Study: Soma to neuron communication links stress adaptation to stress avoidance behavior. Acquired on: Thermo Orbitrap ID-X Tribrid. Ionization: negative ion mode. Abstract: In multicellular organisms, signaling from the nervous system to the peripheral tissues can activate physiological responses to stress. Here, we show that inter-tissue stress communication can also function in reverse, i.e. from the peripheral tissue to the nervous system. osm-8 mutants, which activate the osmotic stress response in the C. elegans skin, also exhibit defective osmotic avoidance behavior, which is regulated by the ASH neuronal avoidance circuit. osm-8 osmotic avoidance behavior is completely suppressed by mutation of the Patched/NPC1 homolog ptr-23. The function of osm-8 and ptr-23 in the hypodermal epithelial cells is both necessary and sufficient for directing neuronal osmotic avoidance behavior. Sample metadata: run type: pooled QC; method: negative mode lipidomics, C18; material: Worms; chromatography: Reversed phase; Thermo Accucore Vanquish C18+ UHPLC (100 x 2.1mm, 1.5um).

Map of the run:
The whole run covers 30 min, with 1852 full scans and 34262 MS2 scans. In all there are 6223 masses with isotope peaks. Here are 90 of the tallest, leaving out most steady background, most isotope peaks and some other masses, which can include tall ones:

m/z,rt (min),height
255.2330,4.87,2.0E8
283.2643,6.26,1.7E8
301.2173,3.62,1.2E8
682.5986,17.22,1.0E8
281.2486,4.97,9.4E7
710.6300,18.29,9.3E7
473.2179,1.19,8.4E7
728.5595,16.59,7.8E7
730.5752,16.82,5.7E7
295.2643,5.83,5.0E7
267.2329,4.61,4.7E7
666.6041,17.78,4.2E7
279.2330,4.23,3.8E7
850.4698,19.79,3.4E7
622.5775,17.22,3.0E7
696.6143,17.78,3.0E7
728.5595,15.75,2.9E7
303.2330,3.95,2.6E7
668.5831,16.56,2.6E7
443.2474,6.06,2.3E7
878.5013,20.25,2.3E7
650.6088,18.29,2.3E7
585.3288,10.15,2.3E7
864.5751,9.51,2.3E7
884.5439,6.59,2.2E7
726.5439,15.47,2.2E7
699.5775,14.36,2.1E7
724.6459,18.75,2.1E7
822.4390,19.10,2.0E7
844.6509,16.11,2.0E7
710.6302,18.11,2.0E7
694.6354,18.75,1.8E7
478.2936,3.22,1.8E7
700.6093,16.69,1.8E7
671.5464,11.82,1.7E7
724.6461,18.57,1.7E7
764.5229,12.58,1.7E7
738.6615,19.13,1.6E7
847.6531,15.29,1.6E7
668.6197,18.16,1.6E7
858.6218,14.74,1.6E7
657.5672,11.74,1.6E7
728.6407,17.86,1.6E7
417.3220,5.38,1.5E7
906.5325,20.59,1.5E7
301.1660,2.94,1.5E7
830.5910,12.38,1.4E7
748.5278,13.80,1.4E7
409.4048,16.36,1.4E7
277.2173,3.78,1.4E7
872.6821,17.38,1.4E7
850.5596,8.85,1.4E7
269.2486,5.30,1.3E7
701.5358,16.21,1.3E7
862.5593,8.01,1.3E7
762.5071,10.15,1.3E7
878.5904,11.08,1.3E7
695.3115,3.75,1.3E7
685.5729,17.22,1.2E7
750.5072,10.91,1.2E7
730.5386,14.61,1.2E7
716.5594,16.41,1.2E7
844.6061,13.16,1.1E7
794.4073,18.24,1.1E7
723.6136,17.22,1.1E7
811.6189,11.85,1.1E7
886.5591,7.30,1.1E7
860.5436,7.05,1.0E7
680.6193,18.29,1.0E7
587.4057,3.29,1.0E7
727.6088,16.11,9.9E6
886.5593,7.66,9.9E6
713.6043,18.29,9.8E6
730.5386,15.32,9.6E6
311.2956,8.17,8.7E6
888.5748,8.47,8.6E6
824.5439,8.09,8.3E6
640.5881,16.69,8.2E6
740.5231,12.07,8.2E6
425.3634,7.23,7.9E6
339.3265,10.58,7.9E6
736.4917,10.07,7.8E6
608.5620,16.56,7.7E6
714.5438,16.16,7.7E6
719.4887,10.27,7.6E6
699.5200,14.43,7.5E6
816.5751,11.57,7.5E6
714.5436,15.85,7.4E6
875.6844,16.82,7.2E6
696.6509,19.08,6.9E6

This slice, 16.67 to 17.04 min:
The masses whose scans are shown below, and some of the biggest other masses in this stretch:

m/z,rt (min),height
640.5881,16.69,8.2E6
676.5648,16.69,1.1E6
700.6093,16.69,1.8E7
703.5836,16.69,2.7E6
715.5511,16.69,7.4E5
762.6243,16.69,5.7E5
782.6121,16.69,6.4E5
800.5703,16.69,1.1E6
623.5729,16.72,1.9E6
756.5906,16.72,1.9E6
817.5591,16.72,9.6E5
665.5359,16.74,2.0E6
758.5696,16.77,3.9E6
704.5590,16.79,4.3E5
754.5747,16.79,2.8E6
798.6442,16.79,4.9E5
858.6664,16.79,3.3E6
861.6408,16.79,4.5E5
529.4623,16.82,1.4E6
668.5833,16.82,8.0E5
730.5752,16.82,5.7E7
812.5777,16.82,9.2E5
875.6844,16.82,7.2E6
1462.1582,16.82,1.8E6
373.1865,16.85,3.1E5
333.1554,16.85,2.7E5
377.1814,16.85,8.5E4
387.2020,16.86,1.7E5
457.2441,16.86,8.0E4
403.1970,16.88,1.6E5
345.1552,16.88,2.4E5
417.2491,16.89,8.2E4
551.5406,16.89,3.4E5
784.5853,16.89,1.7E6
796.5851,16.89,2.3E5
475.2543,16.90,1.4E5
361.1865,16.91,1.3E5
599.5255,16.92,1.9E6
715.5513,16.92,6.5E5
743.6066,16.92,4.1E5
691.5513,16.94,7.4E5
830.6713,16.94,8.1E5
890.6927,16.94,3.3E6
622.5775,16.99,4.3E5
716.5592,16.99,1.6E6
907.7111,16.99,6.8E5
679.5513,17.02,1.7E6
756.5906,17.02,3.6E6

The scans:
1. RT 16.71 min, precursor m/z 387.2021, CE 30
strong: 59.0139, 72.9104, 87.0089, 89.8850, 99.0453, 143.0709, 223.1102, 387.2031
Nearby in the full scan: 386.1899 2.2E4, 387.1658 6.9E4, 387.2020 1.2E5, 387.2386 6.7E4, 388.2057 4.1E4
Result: Composition C19H31O8-; not identified further.
Peaks:
  59.0139 C2H3O2-
  87.0089 C3H3O3-
  99.0453 C5H7O2-
  143.0709 C7H11O3-
  387.2031 precursor

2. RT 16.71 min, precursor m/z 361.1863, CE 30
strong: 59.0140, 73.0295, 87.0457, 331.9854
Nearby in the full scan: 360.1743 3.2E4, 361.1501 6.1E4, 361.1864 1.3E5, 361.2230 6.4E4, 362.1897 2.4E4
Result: Composition C17H29O8-; not identified further.
Peaks:
  59.0140 C2H3O2-
  73.0295 C3H5O2-
  87.0457 C4H7O2-

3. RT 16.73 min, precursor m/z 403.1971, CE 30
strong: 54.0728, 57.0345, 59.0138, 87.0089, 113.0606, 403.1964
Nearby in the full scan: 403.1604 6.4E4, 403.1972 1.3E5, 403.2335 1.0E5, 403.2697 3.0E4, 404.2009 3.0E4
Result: Composition C19H31O9-; not identified further.
Peaks:
  57.0345 C3H5O-
  59.0138 C2H3O2-
  87.0089 C3H3O3-
  113.0606 C6H9O2-
  403.1964 precursor

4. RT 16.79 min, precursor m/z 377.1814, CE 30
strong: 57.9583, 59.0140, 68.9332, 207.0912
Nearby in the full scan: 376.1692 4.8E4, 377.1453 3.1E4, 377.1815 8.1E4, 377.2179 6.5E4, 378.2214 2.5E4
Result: Ion formula probably C17H29O9-. Some main peaks are unassigned, so the spectrum may be mixed. The spectrum may be mixed.

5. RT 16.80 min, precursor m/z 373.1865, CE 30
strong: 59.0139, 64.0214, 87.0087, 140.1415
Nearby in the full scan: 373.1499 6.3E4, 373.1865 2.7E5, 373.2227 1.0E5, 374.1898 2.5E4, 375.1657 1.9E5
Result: Ion formula probably C18H29O8-.
Peaks:
  59.0139 C2H3O2-
  87.0087 C3H3O3-

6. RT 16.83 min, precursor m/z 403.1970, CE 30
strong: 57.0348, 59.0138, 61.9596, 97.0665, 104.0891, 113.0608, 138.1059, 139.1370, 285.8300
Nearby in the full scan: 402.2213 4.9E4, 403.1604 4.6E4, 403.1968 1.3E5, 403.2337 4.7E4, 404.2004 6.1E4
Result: Composition C19H31O9-; not identified further.
Peaks:
  57.0348 C3H5O-
  59.0138 C2H3O2-
  97.0665 C6H9O-
  113.0608 C6H9O2-

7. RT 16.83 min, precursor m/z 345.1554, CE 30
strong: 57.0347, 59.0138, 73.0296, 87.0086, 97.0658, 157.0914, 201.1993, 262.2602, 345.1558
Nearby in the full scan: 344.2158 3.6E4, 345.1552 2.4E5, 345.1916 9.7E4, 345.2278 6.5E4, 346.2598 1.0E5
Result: Ion formula probably C16H25O8-.
Peaks:
  57.0347 C3H5O-
  59.0138 C2H3O2-
  73.0296 C3H5O2-
  87.0086 C3H3O3-
  97.0658 C6H9O-
  345.1558 precursor

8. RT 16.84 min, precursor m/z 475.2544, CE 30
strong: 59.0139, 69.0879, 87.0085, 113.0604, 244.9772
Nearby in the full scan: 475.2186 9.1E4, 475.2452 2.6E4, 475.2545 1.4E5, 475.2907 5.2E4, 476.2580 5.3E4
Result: Composition C23H39O10-; not identified further. A better scan would help confirm this. The spectrum may be mixed.
Peaks:
  59.0139 C2H3O2-
  87.0085 C3H3O3-
  113.0604 C6H9O2-

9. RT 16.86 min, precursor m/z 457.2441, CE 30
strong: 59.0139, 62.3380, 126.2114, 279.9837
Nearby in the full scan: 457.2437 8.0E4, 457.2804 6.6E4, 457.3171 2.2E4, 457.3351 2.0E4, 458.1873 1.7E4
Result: Ion formula probably C23H37O9-. Another ion of the same compound would help confirm this. The spectrum may be mixed.
Peaks:
  59.0139 C2H3O2-

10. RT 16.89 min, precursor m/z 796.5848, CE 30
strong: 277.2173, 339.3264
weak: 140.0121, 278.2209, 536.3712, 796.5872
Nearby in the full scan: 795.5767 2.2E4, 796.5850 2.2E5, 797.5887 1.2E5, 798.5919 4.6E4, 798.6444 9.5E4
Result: Level 3: PE 18:3_22:0 | C45H84NO8P | [M-H]-.
Peaks:
  140.0121 C2H7NO4P-
  277.2173 C18H29O2-
  339.3264 C22H43O2-
  536.3712 C27H55NO7P-
  796.5872 precursor

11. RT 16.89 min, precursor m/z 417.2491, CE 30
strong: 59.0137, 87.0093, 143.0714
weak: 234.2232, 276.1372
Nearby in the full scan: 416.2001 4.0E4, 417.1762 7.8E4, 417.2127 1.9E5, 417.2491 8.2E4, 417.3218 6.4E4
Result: Composition C21H37O8-; not identified further.
Peaks:
  59.0137 C2H3O2-
  87.0093 C3H3O3-
  143.0714 C7H11O3-

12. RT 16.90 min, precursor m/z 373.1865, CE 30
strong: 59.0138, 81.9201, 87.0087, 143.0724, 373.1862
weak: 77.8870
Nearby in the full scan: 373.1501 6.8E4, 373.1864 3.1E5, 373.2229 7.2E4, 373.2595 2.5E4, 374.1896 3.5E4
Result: Composition C18H29O8-; not identified further.
Peaks:
  59.0138 C2H3O2-
  87.0087 C3H3O3-
  373.1862 precursor

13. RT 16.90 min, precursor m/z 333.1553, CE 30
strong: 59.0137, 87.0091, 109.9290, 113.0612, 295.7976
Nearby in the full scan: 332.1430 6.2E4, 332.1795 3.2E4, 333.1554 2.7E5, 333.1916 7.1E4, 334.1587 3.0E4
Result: Ion formula probably C15H25O8-.
Peaks:
  59.0137 C2H3O2-
  87.0091 C3H3O3-
  113.0612 C6H9O2-

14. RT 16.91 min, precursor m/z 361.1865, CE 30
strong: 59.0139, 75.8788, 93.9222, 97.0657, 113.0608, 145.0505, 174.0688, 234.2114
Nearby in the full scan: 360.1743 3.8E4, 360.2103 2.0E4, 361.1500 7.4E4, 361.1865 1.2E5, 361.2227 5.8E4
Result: Composition C17H29O8-; not identified further.
Peaks:
  59.0139 C2H3O2-
  97.0657 C6H9O-
  113.0608 C6H9O2-
  145.0505 C6H9O4-
  174.0688 C11H10O2-•

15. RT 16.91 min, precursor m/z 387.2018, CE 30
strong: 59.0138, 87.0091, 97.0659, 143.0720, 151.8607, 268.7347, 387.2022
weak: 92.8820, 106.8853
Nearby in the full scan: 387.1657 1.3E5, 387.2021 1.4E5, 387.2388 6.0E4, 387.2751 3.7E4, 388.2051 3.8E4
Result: Composition C19H31O8-; not identified further.
Peaks:
  59.0138 C2H3O2-
  87.0091 C3H3O3-
  97.0659 C6H9O-
  143.0720 C7H11O3-
  387.2022 precursor

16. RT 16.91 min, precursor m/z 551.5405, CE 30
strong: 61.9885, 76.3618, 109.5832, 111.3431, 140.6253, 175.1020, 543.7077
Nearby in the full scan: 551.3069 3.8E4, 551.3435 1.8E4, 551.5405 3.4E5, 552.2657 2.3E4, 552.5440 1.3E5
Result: Ion formula probably C36H71O3-. Some main peaks are unassigned, so the spectrum may be mixed.

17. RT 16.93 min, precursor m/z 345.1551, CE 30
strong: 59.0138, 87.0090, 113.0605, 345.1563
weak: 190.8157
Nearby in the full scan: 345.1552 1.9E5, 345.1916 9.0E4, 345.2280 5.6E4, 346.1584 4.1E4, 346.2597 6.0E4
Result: Composition C16H25O8-; not identified further.
Peaks:
  59.0138 C2H3O2-
  87.0090 C3H3O3-
  113.0605 C6H9O2-
  345.1563 precursor

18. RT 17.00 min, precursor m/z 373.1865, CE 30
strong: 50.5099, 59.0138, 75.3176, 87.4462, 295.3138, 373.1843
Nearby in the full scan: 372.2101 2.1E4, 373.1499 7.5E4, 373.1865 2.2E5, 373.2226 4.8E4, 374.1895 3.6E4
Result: Composition C18H29O8-; not identified further. A better scan would help confirm this.
Peaks:
  59.0138 C2H3O2-
  373.1843 precursor

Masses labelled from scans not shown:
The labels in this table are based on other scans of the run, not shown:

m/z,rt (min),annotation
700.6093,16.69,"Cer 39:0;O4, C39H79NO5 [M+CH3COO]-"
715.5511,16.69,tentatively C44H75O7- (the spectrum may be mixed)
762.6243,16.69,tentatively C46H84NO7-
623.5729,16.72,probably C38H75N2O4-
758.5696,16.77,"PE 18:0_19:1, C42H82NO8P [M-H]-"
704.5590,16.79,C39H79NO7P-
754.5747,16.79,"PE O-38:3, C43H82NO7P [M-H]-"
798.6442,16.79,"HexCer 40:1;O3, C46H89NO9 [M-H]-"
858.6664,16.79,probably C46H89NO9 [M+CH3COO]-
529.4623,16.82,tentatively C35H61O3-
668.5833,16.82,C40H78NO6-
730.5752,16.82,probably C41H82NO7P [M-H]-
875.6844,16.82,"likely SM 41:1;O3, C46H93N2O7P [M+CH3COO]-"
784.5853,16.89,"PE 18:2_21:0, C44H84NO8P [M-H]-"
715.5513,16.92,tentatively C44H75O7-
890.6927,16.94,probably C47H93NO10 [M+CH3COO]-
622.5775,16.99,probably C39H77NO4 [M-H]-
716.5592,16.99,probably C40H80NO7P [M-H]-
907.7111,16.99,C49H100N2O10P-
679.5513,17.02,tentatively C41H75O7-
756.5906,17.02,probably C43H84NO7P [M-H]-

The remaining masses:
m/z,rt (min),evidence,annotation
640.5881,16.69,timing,probably [M-H]- of the molecule that gives 700.6093 (Cer 39:0;O4)
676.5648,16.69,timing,probably [M+Cl]- of the molecule that gives 700.6093 (Cer 39:0;O4)
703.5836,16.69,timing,probably [M+NO3]- of the molecule that gives 700.6093 (Cer 39:0;O4)
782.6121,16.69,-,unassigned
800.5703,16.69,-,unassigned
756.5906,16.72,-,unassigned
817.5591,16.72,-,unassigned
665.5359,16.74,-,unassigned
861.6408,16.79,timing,probably [M+NO3]- of the molecule that gives 798.6442 (HexCer 40:1;O3)
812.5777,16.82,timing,probably [M-H+CH3COONa]- of the molecule that gives 730.5752 (C41H82NO7P)
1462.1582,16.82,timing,probably [2M-H]- of the molecule that gives 730.5752 (C41H82NO7P)
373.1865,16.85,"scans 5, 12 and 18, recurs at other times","tentatively C18H29O8- (perhaps background, or a peak's tail)"
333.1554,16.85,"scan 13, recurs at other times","tentatively C15H25O8- (perhaps background, or a peak's tail)"
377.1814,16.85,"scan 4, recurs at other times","tentatively C17H29O9- (the spectrum may be mixed) (perhaps background, or a peak's tail)"
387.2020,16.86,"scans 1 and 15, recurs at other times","C19H31O8- (perhaps background, or a peak's tail)"
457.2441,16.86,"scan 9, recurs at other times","tentatively C23H37O9- (the spectrum may be mixed) (perhaps background, or a peak's tail)"
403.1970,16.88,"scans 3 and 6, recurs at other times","C19H31O9- (perhaps background, or a peak's tail)"
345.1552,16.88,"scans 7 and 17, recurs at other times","tentatively C16H25O8- (perhaps background, or a peak's tail)"
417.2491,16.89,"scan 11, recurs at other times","C21H37O8- (perhaps background, or a peak's tail)"
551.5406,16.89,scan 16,tentatively C36H71O3- (the spectrum may be mixed)
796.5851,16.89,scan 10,"PE 18:3_22:0, C45H84NO8P [M-H]-"
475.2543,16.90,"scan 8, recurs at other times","probably C23H39O10- (the spectrum may be mixed) (perhaps background, or a peak's tail)"
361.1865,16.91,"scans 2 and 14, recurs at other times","C17H29O8- (perhaps background, or a peak's tail)"
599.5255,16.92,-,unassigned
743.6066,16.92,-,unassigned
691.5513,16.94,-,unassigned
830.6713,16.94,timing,probably [M-H]- of the molecule that gives 890.6927 (C47H93NO10)

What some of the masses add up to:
- At 16.69 min, 4 masses probably come from one molecule, Cer 39:0;O4 (C39H79NO5): 700.6093 [M+CH3COO]-, 640.5881 [M-H]-, 676.5648 [M+Cl]- and 703.5836 [M+NO3]-.
- At 16.79 min, 2 masses probably come from one molecule, HexCer 40:1;O3 (C46H89NO9): 798.6442 [M-H]- and 861.6408 [M+NO3]-.
- At 16.82 min, 3 masses probably come from one molecule, C41H82NO7P: 730.5752 [M-H]-, 812.5777 [M-H+CH3COONa]- and 1462.1582 [2M-H]-.
- At 16.94 min, 2 masses probably come from one molecule, C47H93NO10: 890.6927 [M+CH3COO]- and 830.6713 [M-H]-.